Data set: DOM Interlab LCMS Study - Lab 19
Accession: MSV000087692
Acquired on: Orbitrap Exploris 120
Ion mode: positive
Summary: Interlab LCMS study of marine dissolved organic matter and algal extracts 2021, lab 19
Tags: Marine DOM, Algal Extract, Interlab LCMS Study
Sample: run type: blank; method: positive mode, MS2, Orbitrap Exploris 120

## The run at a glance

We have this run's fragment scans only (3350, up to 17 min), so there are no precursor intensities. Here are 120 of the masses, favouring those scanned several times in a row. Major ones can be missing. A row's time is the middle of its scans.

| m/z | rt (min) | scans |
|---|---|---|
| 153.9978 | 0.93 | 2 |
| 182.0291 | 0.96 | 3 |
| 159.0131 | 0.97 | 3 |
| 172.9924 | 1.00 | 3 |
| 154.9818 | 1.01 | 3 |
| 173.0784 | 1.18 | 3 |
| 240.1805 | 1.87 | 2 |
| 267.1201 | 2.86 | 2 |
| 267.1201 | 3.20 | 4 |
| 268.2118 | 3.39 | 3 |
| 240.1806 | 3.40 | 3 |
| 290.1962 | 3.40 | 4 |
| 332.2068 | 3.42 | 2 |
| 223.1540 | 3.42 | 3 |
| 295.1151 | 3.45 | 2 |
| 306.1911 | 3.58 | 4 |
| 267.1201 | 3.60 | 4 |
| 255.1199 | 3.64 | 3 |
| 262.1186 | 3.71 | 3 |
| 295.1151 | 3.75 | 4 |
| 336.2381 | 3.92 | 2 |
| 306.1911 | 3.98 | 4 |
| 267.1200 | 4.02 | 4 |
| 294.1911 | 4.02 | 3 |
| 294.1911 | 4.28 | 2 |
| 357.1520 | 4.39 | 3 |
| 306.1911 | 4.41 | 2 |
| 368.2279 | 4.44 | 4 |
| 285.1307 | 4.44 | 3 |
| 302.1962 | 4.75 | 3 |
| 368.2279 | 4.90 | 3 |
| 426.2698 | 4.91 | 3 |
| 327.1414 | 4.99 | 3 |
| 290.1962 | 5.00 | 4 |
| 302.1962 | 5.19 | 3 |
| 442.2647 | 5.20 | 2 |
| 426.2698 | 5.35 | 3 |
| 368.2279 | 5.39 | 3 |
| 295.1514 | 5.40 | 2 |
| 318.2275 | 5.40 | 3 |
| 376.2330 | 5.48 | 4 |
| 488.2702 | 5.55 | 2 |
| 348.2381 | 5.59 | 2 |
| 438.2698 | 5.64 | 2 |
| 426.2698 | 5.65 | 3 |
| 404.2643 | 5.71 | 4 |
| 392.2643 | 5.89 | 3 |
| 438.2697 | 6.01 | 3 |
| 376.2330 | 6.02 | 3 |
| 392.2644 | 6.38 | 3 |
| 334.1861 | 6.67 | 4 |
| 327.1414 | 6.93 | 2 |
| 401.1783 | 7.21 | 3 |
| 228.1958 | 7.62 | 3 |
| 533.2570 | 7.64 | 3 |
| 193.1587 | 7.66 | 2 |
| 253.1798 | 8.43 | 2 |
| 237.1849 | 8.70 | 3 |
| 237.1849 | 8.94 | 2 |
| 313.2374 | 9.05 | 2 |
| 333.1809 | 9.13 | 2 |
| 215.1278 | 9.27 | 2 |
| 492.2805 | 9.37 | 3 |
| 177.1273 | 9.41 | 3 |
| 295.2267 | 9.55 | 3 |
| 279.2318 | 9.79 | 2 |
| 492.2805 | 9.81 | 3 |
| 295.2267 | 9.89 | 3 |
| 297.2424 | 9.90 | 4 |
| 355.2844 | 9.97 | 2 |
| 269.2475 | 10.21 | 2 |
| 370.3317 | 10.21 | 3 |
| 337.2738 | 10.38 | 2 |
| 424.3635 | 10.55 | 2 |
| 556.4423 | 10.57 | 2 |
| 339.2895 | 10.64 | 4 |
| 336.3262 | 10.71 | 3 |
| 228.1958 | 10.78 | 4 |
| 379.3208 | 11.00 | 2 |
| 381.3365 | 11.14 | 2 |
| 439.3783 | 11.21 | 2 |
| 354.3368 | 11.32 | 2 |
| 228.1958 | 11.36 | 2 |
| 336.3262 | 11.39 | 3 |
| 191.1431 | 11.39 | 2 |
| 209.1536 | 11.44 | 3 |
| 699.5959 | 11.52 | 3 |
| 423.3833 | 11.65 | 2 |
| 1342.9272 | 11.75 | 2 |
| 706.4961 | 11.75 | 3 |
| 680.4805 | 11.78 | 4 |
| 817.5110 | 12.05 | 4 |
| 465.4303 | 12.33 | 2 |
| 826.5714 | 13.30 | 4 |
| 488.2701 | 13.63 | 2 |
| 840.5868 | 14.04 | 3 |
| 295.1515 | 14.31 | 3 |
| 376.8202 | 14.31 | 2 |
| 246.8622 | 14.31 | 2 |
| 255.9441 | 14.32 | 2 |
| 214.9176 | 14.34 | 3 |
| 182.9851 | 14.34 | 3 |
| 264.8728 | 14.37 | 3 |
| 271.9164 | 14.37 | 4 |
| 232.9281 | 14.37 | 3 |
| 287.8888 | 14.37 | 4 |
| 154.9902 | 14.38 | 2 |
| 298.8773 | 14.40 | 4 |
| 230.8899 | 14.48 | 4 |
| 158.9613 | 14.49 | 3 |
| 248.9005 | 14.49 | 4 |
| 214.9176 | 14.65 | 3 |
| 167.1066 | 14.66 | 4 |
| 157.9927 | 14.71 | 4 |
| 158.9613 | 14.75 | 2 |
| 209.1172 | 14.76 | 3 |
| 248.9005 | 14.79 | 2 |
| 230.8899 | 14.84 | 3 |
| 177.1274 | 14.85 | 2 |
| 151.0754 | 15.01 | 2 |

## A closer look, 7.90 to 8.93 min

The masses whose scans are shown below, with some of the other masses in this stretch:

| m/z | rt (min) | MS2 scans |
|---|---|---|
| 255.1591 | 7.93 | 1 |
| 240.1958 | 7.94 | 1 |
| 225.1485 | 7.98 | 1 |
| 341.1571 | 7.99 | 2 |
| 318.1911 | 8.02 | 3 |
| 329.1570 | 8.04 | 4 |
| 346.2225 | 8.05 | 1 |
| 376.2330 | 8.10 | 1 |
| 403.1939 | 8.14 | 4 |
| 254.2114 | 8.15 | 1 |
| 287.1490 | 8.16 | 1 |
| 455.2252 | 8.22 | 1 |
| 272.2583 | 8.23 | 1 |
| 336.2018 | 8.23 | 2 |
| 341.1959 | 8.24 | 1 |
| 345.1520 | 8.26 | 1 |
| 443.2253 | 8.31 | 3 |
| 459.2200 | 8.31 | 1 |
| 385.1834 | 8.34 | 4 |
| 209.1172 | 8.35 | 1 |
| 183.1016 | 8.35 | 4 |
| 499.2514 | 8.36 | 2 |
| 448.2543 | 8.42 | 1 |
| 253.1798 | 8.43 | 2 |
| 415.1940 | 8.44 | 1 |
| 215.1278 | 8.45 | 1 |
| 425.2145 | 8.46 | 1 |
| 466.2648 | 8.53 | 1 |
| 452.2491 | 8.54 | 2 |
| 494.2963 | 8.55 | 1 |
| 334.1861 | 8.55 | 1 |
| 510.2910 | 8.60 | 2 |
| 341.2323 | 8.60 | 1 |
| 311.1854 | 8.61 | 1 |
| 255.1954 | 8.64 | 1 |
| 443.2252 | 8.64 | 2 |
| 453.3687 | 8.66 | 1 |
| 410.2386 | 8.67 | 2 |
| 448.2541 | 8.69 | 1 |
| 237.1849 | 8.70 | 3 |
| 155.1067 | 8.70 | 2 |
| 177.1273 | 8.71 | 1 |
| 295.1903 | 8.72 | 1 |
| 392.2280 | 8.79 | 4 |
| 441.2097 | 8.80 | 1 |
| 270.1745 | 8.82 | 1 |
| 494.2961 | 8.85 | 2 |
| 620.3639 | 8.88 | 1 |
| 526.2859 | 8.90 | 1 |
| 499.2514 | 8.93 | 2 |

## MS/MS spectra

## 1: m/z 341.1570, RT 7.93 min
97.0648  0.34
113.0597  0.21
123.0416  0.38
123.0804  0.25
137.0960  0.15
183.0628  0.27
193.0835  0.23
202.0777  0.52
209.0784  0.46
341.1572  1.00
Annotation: Ion C15H26NaO7+, likely [M+Na]+ of C15H26O7; structure open.
Assigned peaks:
m/z 341.1572 C15H26NaO7+ precursor
m/z 209.0784 C9H14NaO4+ (loss of C6H12O3)
m/z 193.0835 C9H14NaO3+ (loss of C6H12O4)
m/z 183.0628 C7H12NaO4+ (loss of C8H14O3)
m/z 123.0416 C5H8NaO2+
m/z 113.0597 C6H9O2+
m/z 97.0648 C6H9O+

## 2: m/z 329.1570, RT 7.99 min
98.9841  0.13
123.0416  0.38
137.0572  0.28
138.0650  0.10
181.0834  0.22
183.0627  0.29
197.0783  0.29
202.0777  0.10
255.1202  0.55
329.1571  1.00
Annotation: Ion C14H26NaO7+, likely [M+Na]+ of C14H26O7; structure open.
Assigned peaks:
m/z 329.1571 C14H26NaO7+ precursor
m/z 255.1202 C11H20NaO5+ (loss of C3H6O2)
m/z 197.0783 C8H14NaO4+ (loss of C6H12O3)
m/z 183.0627 C7H12NaO4+ (loss of C7H14O3)
m/z 181.0834 C8H14NaO3+ (loss of C6H12O4)
m/z 137.0572 C6H10NaO2+ (loss of C8H16O5)
m/z 123.0416 C5H8NaO2+

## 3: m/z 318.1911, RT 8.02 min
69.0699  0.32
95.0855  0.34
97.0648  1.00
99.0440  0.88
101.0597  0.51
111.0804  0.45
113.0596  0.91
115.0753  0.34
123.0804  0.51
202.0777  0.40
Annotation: Ion C15H28NO6+, likely [M+NH4]+ of C15H24O6; structure open.
Assigned peaks:
m/z 115.0753 C6H11O2+
m/z 113.0596 C6H9O2+
m/z 111.0804 C7H11O+
m/z 101.0597 C5H9O2+
m/z 99.0440 C5H7O2+
m/z 97.0648 C6H9O+
m/z 95.0855 C7H11+
m/z 69.0699 C5H9+

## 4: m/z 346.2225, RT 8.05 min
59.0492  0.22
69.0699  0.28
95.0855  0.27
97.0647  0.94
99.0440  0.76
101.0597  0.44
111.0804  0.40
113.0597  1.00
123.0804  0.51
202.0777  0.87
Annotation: Ion C17H32NO6+, likely [M+NH4]+ of C17H28O6; structure open. This scan alone may not settle the call.
Assigned peaks:
m/z 113.0597 C6H9O2+
m/z 111.0804 C7H11O+
m/z 101.0597 C5H9O2+
m/z 99.0440 C5H7O2+
m/z 97.0647 C6H9O+
m/z 95.0855 C7H11+
m/z 69.0699 C5H9+
m/z 59.0492 C3H7O+

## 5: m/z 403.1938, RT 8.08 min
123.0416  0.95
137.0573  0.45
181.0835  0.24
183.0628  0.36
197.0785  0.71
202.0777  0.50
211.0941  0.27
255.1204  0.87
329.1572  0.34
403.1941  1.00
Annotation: Tentative composition C17H32NaO9+.
Assigned peaks:
m/z 403.1941 C17H32NaO9+ precursor
m/z 329.1572 C14H26NaO7+ (loss of C3H6O2)
m/z 255.1204 C11H20NaO5+ (loss of C6H12O4)
m/z 211.0941 C9H16NaO4+ (loss of C8H16O5)
m/z 197.0785 C8H14NaO4+
m/z 183.0628 C7H12NaO4+
m/z 181.0835 C8H14NaO3+
m/z 137.0573 C6H10NaO2+
m/z 123.0416 C5H8NaO2+

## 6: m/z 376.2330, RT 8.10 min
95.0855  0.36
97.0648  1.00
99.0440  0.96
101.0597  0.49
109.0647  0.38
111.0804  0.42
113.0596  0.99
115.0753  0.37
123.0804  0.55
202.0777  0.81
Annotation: Ion C18H34NO7+, likely [M+NH4]+ of C18H30O7; structure open.
Assigned peaks:
m/z 115.0753 C6H11O2+
m/z 113.0596 C6H9O2+
m/z 111.0804 C7H11O+
m/z 109.0647 C7H9O+
m/z 101.0597 C5H9O2+
m/z 99.0440 C5H7O2+
m/z 97.0648 C6H9O+
m/z 95.0855 C7H11+

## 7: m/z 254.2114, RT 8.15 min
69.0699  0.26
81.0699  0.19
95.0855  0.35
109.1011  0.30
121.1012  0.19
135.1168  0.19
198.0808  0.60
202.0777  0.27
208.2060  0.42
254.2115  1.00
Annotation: Composition C15H28NO2+; not identified further.
Assigned peaks:
m/z 254.2115 C15H28NO2+ precursor
m/z 208.2060 C14H26N+ (loss of CH2O2)
m/z 135.1168 C10H15+ (loss of C5H13NO2)
m/z 109.1011 C8H13+ (loss of C7H15NO2)
m/z 95.0855 C7H11+ (loss of C8H17NO2)
m/z 81.0699 C6H9+ (loss of C9H19NO2)
m/z 69.0699 C5H9+ (loss of C10H19NO2)

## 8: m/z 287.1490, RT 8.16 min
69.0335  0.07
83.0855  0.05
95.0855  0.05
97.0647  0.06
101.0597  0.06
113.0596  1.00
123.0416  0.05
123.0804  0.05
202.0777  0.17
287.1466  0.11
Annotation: Tentative composition C14H23O6+.
Structure candidates for C14H22O6 [M+H]+, most likely first:
C=C(C)C(=O)OCCOCCOCCOC(=O)C(=C)C (0.38)
C=C(C)COC(=O)COC(C)OCC(=O)OCC(=C)C (0.03)
C=CCOC(=O)C(C)OC(C)OC(C)C(=O)OCC=C (0.03)
not listed (0.56)
Assigned peaks:
m/z 287.1466 C14H23O6+ precursor
m/z 113.0596 C6H9O2+ (loss of C8H14O4)
m/z 101.0597 C5H9O2+ (loss of C9H14O4)
m/z 97.0647 C6H9O+ (loss of C8H14O5)
m/z 95.0855 C7H11+ (loss of C7H12O6)
m/z 83.0855 C6H11+
m/z 69.0335 C4H5O+

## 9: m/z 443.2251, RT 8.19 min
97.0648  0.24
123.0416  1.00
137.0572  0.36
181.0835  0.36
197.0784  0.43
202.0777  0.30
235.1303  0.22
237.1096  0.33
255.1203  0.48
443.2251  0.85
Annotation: Ion C20H36NaO9+, likely [M+Na]+ of C20H36O9; structure open.
Assigned peaks:
m/z 443.2251 C20H36NaO9+ precursor
m/z 255.1203 C11H20NaO5+ (loss of C9H16O4)
m/z 237.1096 C11H18NaO4+
m/z 235.1303 C12H20NaO3+
m/z 197.0784 C8H14NaO4+
m/z 181.0835 C8H14NaO3+
m/z 137.0572 C6H10NaO2+
m/z 123.0416 C5H8NaO2+
m/z 97.0648 C6H9O+

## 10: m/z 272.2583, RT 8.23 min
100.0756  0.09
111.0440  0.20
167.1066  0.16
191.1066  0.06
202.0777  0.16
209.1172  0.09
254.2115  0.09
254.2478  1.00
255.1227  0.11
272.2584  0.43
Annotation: Ion C16H34NO2+, likely [M+H]+ of C16H33NO2; structure open.
Assigned peaks:
m/z 272.2584 C16H34NO2+ precursor
m/z 254.2478 C16H32NO+ (loss of H2O)
m/z 100.0756 C5H10NO+ (loss of C11H24O)

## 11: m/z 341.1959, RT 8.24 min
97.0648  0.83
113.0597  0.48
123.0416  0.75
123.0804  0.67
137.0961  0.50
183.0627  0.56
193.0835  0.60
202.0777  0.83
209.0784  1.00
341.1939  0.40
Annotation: Tentative composition C18H29O6+. This spectrum alone may not be enough to confirm it.
Assigned peaks:
m/z 341.1939 C18H29O6+ precursor
m/z 113.0597 C6H9O2+
m/z 97.0648 C6H9O+

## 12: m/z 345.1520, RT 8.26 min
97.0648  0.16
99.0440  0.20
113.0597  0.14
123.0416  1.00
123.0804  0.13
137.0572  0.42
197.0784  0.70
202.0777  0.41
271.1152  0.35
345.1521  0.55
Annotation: Ion C14H26NaO8+, likely [M+Na]+ of C14H26O8; structure open.
Assigned peaks:
m/z 345.1521 C14H26NaO8+ precursor
m/z 271.1152 C11H20NaO6+ (loss of C3H6O2)
m/z 197.0784 C8H14NaO4+ (loss of C6H12O4)
m/z 137.0572 C6H10NaO2+
m/z 123.0416 C5H8NaO2+
m/z 113.0597 C6H9O2+
m/z 99.0440 C5H7O2+
m/z 97.0648 C6H9O+

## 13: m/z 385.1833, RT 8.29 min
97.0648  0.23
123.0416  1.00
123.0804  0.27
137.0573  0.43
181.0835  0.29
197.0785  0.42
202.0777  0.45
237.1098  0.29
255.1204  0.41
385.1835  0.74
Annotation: Tentative composition C17H30NaO8+.
Assigned peaks:
m/z 385.1835 C17H30NaO8+ precursor
m/z 255.1204 C11H20NaO5+ (loss of C6H10O3)
m/z 237.1098 C11H18NaO4+ (loss of C6H12O4)
m/z 197.0785 C8H14NaO4+ (loss of C9H16O4)
m/z 181.0835 C8H14NaO3+
m/z 137.0573 C6H10NaO2+
m/z 123.0416 C5H8NaO2+
m/z 97.0648 C6H9O+

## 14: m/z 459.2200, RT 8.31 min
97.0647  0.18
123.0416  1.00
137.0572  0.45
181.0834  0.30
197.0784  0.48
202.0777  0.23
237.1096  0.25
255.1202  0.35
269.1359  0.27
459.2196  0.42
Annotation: Ion C20H36NaO10+, likely [M+Na]+ of C20H36O10; structure open.
Assigned peaks:
m/z 459.2196 C20H36NaO10+ precursor
m/z 269.1359 C12H22NaO5+ (loss of C8H14O5)
m/z 255.1202 C11H20NaO5+
m/z 237.1096 C11H18NaO4+
m/z 197.0784 C8H14NaO4+
m/z 181.0834 C8H14NaO3+
m/z 137.0572 C6H10NaO2+
m/z 123.0416 C5H8NaO2+
m/z 97.0647 C6H9O+

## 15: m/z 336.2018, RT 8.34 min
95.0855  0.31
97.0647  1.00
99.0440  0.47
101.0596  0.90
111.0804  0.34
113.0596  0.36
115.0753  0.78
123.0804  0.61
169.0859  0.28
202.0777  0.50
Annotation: Ion C15H30NO7+, likely [M+NH4]+ of C15H26O7; structure open.
Assigned peaks:
m/z 169.0859 C9H13O3+
m/z 115.0753 C6H11O2+
m/z 113.0596 C6H9O2+
m/z 111.0804 C7H11O+
m/z 101.0596 C5H9O2+
m/z 99.0440 C5H7O2+
m/z 97.0647 C6H9O+
m/z 95.0855 C7H11+

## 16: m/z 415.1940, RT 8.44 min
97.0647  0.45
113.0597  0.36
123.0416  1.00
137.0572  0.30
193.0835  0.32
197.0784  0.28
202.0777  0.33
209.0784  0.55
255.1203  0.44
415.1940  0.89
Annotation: Ion C18H32NaO9+, likely [M+Na]+ of C18H32O9; structure open.
Assigned peaks:
m/z 415.1940 C18H32NaO9+ precursor
m/z 255.1203 C11H20NaO5+ (loss of C7H12O4)
m/z 209.0784 C9H14NaO4+
m/z 197.0784 C8H14NaO4+
m/z 193.0835 C9H14NaO3+
m/z 137.0572 C6H10NaO2+
m/z 123.0416 C5H8NaO2+
m/z 113.0597 C6H9O2+
m/z 97.0647 C6H9O+

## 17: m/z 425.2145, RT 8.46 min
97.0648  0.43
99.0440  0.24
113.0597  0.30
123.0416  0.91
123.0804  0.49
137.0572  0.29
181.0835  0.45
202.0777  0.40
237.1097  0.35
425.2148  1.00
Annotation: Tentative composition C20H34NaO8+.
Assigned peaks:
m/z 425.2148 C20H34NaO8+ precursor
m/z 237.1097 C11H18NaO4+ (loss of C9H16O4)
m/z 181.0835 C8H14NaO3+
m/z 137.0572 C6H10NaO2+
m/z 123.0416 C5H8NaO2+
m/z 113.0597 C6H9O2+
m/z 99.0440 C5H7O2+
m/z 97.0648 C6H9O+

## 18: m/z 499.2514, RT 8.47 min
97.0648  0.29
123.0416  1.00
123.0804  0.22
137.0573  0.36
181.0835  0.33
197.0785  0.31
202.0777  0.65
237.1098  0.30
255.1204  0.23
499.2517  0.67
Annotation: Ion C23H40NaO10+, likely [M+Na]+ of C23H40O10; structure open.
Assigned peaks:
m/z 499.2517 C23H40NaO10+ precursor
m/z 255.1204 C11H20NaO5+
m/z 237.1098 C11H18NaO4+
m/z 197.0785 C8H14NaO4+
m/z 181.0835 C8H14NaO3+
m/z 137.0573 C6H10NaO2+
m/z 123.0416 C5H8NaO2+
m/z 97.0648 C6H9O+

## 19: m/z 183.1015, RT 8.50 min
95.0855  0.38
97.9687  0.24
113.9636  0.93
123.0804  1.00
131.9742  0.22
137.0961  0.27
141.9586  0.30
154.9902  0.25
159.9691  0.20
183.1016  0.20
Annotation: Ion C10H15O3+, likely [M+H]+ of C10H14O3; structure open.
Assigned peaks:
m/z 183.1016 C10H15O3+ precursor
m/z 95.0855 C7H11+ (loss of C3H4O3)

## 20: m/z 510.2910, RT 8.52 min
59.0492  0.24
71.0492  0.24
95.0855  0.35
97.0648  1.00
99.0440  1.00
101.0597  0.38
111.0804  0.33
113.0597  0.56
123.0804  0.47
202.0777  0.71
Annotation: Low-mass fragments fit 113.0597 C6H9O2+, 111.0804 C7H11O+, 101.0597 C5H9O2+, 99.0440 C5H7O2+, 97.0648 C6H9O+, 95.0855 C7H11+, 71.0492 C4H7O+, 59.0492 C3H7O+.

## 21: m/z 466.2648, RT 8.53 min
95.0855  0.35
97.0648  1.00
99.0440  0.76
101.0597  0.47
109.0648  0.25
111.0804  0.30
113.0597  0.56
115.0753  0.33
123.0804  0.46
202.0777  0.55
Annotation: Ion C21H40NO10+, likely [M+NH4]+ of C21H36O10; structure open.
Assigned peaks:
m/z 115.0753 C6H11O2+
m/z 113.0597 C6H9O2+
m/z 111.0804 C7H11O+
m/z 109.0648 C7H9O+
m/z 101.0597 C5H9O2+
m/z 99.0440 C5H7O2+
m/z 97.0648 C6H9O+
m/z 95.0855 C7H11+

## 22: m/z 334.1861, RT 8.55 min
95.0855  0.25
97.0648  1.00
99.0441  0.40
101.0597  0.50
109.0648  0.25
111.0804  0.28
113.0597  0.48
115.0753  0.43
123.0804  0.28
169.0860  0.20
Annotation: Ion C15H28NO7+, likely [M+NH4]+ of C15H24O7; structure open.
Assigned peaks:
m/z 169.0860 C9H13O3+ (loss of C6H15NO4)
m/z 115.0753 C6H11O2+
m/z 113.0597 C6H9O2+
m/z 111.0804 C7H11O+
m/z 109.0648 C7H9O+
m/z 101.0597 C5H9O2+
m/z 99.0441 C5H7O2+
m/z 97.0648 C6H9O+
m/z 95.0855 C7H11+

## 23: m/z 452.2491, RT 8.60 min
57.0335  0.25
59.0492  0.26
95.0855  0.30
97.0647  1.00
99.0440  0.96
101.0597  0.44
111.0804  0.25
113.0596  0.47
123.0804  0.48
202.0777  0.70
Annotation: Low-mass fragments fit 113.0596 C6H9O2+, 111.0804 C7H11O+, 101.0597 C5H9O2+, 99.0440 C5H7O2+, 97.0647 C6H9O+, 95.0855 C7H11+, 59.0492 C3H7O+, 57.0335 C3H5O+.

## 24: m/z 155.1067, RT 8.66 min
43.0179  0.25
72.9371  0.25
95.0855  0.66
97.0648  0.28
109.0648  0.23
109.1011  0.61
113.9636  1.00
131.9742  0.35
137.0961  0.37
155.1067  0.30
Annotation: Ion C9H15O2+, likely [M+H]+ of C9H14O2; structure open.
Structure candidates for C9H14O2 [M+H]+, most likely first:
4-Oxo-2-nonenal, CCCCCC(=O)C=CC=O (0.07)
5-pentyl-3H-furan-2-one, CCCCCC1=CCC(=O)O1 (0.07)
2-propan-2-ylcyclohexane-1,4-dione, CC(C)C1CC(=O)CCC1=O (0.03)
not listed (0.83)
Assigned peaks:
m/z 155.1067 C9H15O2+ precursor
m/z 109.1011 C8H13+ (loss of CH2O2)
m/z 109.0648 C7H9O+ (loss of C2H6O)
m/z 97.0648 C6H9O+ (loss of C3H6O)
m/z 95.0855 C7H11+ (loss of C2H4O2)
m/z 43.0179 C2H3O+ (loss of C7H12O)

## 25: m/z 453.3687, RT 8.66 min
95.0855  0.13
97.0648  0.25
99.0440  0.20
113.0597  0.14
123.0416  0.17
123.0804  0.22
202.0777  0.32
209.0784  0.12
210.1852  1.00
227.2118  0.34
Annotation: Tentative composition C26H49N2O4+.
Assigned peaks:
m/z 227.2118 C13H27N2O+
m/z 210.1852 C13H24NO+
m/z 113.0597 C6H9O2+
m/z 99.0440 C5H7O2+
m/z 97.0648 C6H9O+
m/z 95.0855 C7H11+

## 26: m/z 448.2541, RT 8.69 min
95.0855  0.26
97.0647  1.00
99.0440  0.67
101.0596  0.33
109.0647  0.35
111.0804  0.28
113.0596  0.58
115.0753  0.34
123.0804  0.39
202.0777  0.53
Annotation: Tentative composition C21H38NO9+. Another ion of the same compound would help confirm this.
Assigned peaks:
m/z 115.0753 C6H11O2+
m/z 113.0596 C6H9O2+
m/z 111.0804 C7H11O+
m/z 109.0647 C7H9O+
m/z 101.0596 C5H9O2+
m/z 99.0440 C5H7O2+
m/z 97.0647 C6H9O+
m/z 95.0855 C7H11+

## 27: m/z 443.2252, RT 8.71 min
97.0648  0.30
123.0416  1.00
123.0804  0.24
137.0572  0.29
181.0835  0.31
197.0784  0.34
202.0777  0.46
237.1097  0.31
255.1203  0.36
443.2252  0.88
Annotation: Ion C20H36NaO9+, likely [M+Na]+ of C20H36O9; structure open.
Assigned peaks:
m/z 443.2252 C20H36NaO9+ precursor
m/z 255.1203 C11H20NaO5+ (loss of C9H16O4)
m/z 237.1097 C11H18NaO4+
m/z 197.0784 C8H14NaO4+
m/z 181.0835 C8H14NaO3+
m/z 137.0572 C6H10NaO2+
m/z 123.0416 C5H8NaO2+
m/z 97.0648 C6H9O+

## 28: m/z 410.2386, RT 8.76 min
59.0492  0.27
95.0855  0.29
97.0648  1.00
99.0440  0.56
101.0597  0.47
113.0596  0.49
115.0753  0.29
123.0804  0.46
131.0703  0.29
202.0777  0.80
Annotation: Ion C18H36NO9+, likely [M+NH4]+ of C18H32O9; structure open.
Assigned peaks:
m/z 131.0703 C6H11O3+
m/z 115.0753 C6H11O2+
m/z 113.0596 C6H9O2+
m/z 101.0597 C5H9O2+
m/z 99.0440 C5H7O2+
m/z 97.0648 C6H9O+
m/z 95.0855 C7H11+
m/z 59.0492 C3H7O+

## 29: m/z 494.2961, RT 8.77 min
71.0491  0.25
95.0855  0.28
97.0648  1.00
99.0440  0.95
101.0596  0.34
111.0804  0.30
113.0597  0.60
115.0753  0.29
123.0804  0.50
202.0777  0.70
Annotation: Ion C23H44NO10+, likely [M+NH4]+ of C23H40O10; structure open.
Assigned peaks:
m/z 115.0753 C6H11O2+
m/z 113.0597 C6H9O2+
m/z 111.0804 C7H11O+
m/z 101.0596 C5H9O2+
m/z 99.0440 C5H7O2+
m/z 97.0648 C6H9O+
m/z 95.0855 C7H11+
m/z 71.0491 C4H7O+

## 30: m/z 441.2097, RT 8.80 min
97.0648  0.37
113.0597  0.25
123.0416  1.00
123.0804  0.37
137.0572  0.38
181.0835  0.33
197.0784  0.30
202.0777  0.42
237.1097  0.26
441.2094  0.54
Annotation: Ion C20H34NaO9+, likely [M+Na]+ of C20H34O9; structure open.
Assigned peaks:
m/z 441.2094 C20H34NaO9+ precursor
m/z 237.1097 C11H18NaO4+
m/z 197.0784 C8H14NaO4+
m/z 181.0835 C8H14NaO3+
m/z 137.0572 C6H10NaO2+
m/z 123.0416 C5H8NaO2+
m/z 113.0597 C6H9O2+
m/z 97.0648 C6H9O+

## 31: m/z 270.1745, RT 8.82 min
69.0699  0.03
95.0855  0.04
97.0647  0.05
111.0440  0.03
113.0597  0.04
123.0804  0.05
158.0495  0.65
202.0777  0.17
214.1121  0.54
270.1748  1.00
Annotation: Ion C12H24N5S+, likely [M+H]+ of C12H23N5S; structure open. Likely class: Triazines. This scan alone may not settle the call.
Structure candidates for C12H23N5S [M+H]+, most likely first:
CSc1nc(NC(C)(C)C)nc(NC(C)(C)C)n1 (0.41)
not listed (0.59)
Assigned peaks:
m/z 270.1748 C12H24N5S+ precursor
m/z 214.1121 C8H16N5S+ (loss of C4H8)
m/z 95.0855 C7H11+ (loss of C5H13N5S)
m/z 69.0699 C5H9+

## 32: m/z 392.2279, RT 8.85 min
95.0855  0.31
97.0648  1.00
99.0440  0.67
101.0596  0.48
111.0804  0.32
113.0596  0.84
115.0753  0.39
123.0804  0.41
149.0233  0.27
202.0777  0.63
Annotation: Ion C18H34NO8+, likely [M+NH4]+ of C18H30O8; structure open.
Assigned peaks:
m/z 149.0233 C8H5O3+
m/z 115.0753 C6H11O2+
m/z 113.0596 C6H9O2+
m/z 111.0804 C7H11O+
m/z 101.0596 C5H9O2+
m/z 99.0440 C5H7O2+
m/z 97.0648 C6H9O+
m/z 95.0855 C7H11+

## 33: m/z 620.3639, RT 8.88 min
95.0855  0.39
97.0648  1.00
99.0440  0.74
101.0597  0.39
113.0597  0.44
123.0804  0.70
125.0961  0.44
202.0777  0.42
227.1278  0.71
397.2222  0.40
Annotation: Tentative composition C30H54NO12+.
Assigned peaks:
m/z 397.2222 C21H33O7+
m/z 227.1278 C12H19O4+
m/z 113.0597 C6H9O2+
m/z 101.0597 C5H9O2+
m/z 99.0440 C5H7O2+
m/z 97.0648 C6H9O+
m/z 95.0855 C7H11+

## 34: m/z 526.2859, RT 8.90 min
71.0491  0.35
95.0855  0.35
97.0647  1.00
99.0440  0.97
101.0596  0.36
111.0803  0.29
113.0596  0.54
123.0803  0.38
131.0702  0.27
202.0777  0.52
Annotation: Candidate ion formulas, none certain: C23H44NO12+, score 0.78. The first would be C23H40O12 as [M+NH4]+. Assuming C23H44NO12+: assigned product ions: 131.0702 C6H11O3+, 113.0596 C6H9O2+, 111.0803 C7H11O+, 101.0596 C5H9O2+, 99.0440 C5H7O2+, 97.0647 C6H9O+, 95.0855 C7H11+, 71.0491 C4H7O+.

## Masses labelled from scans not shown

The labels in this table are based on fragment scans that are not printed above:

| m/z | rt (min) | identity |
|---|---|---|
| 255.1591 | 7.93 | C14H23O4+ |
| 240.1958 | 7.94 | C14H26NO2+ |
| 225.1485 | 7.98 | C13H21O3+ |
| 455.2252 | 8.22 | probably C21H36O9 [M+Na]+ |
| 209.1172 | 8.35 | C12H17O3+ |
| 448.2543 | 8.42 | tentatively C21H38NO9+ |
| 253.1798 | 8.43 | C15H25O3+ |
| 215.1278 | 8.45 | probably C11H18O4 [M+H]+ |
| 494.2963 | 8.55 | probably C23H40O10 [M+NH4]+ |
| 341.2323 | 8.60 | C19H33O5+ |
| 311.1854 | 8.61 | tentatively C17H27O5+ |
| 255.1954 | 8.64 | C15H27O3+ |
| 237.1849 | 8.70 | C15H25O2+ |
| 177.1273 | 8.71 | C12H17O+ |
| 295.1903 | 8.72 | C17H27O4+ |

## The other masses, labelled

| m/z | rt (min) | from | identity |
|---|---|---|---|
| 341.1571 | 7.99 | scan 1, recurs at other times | probably C15H26O7 [M+Na]+ (perhaps background, or a peak's tail) |
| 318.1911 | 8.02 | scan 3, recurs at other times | probably C15H24O6 [M+NH4]+ (perhaps background, or a peak's tail) |
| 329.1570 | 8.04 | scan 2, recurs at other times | probably C14H26O7 [M+Na]+ (perhaps background, or a peak's tail) |
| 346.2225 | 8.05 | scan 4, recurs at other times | probably C17H28O6 [M+NH4]+ (perhaps background, or a peak's tail) |
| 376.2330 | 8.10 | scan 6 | probably C18H30O7 [M+NH4]+ |
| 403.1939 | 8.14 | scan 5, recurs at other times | tentatively C17H32NaO9+ (perhaps background, or a peak's tail) |
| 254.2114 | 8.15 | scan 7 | C15H28NO2+ |
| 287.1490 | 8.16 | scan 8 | tentatively C14H23O6+ |
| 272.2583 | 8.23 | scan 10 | probably C16H33NO2 [M+H]+ |
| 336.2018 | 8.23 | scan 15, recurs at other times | probably C15H26O7 [M+NH4]+ (perhaps background, or a peak's tail) |
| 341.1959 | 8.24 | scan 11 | tentatively C18H29O6+ |
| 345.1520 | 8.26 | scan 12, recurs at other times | probably C14H26O8 [M+Na]+ (perhaps background, or a peak's tail) |
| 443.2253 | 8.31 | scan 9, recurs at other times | probably C20H36O9 [M+Na]+ (perhaps background, or a peak's tail) |
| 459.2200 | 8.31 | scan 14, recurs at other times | probably C20H36O10 [M+Na]+ (perhaps background, or a peak's tail) |
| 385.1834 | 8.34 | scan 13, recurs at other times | tentatively C17H30NaO8+ (perhaps background, or a peak's tail) |
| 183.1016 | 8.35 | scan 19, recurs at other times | probably C10H14O3 [M+H]+ (perhaps background, or a peak's tail) |
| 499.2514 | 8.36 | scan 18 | probably C23H40O10 [M+Na]+ |
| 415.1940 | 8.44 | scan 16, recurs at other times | probably C18H32O9 [M+Na]+ (perhaps background, or a peak's tail) |
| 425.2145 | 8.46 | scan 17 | tentatively C20H34NaO8+ |
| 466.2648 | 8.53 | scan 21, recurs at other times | probably C21H36O10 [M+NH4]+ (perhaps background, or a peak's tail) |
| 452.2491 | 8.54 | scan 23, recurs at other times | unknown (perhaps background, or a peak's tail) |
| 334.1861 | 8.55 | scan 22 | probably C15H24O7 [M+NH4]+ |
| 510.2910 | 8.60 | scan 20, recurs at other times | unknown (perhaps background, or a peak's tail) |
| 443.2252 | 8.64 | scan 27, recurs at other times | probably C20H36O9 [M+Na]+ (perhaps background, or a peak's tail) |
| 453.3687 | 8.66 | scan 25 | tentatively C26H49N2O4+ |
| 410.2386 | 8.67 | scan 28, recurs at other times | probably C18H32O9 [M+NH4]+ (perhaps background, or a peak's tail) |
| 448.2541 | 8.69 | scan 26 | tentatively C21H38NO9+ |
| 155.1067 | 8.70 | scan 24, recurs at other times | probably C9H14O2 [M+H]+ (perhaps background, or a peak's tail) |
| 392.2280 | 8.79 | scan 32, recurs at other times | probably C18H30O8 [M+NH4]+ (perhaps background, or a peak's tail) |
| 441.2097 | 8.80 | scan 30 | probably C20H34O9 [M+Na]+ |
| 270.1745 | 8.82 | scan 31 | probably C12H23N5S [M+H]+ |
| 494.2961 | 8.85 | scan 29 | probably C23H40O10 [M+NH4]+ |
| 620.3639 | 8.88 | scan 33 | tentatively C30H54NO12+ |
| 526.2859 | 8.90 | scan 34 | unknown |
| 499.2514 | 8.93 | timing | probably [M+Na]+ of the molecule that gives 494.2961 (C23H40O10) |

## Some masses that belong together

- At 8.85 min, 2 masses probably come from one molecule, C23H40O10: 494.2961 [M+NH4]+ and 499.2514 [M+Na]+.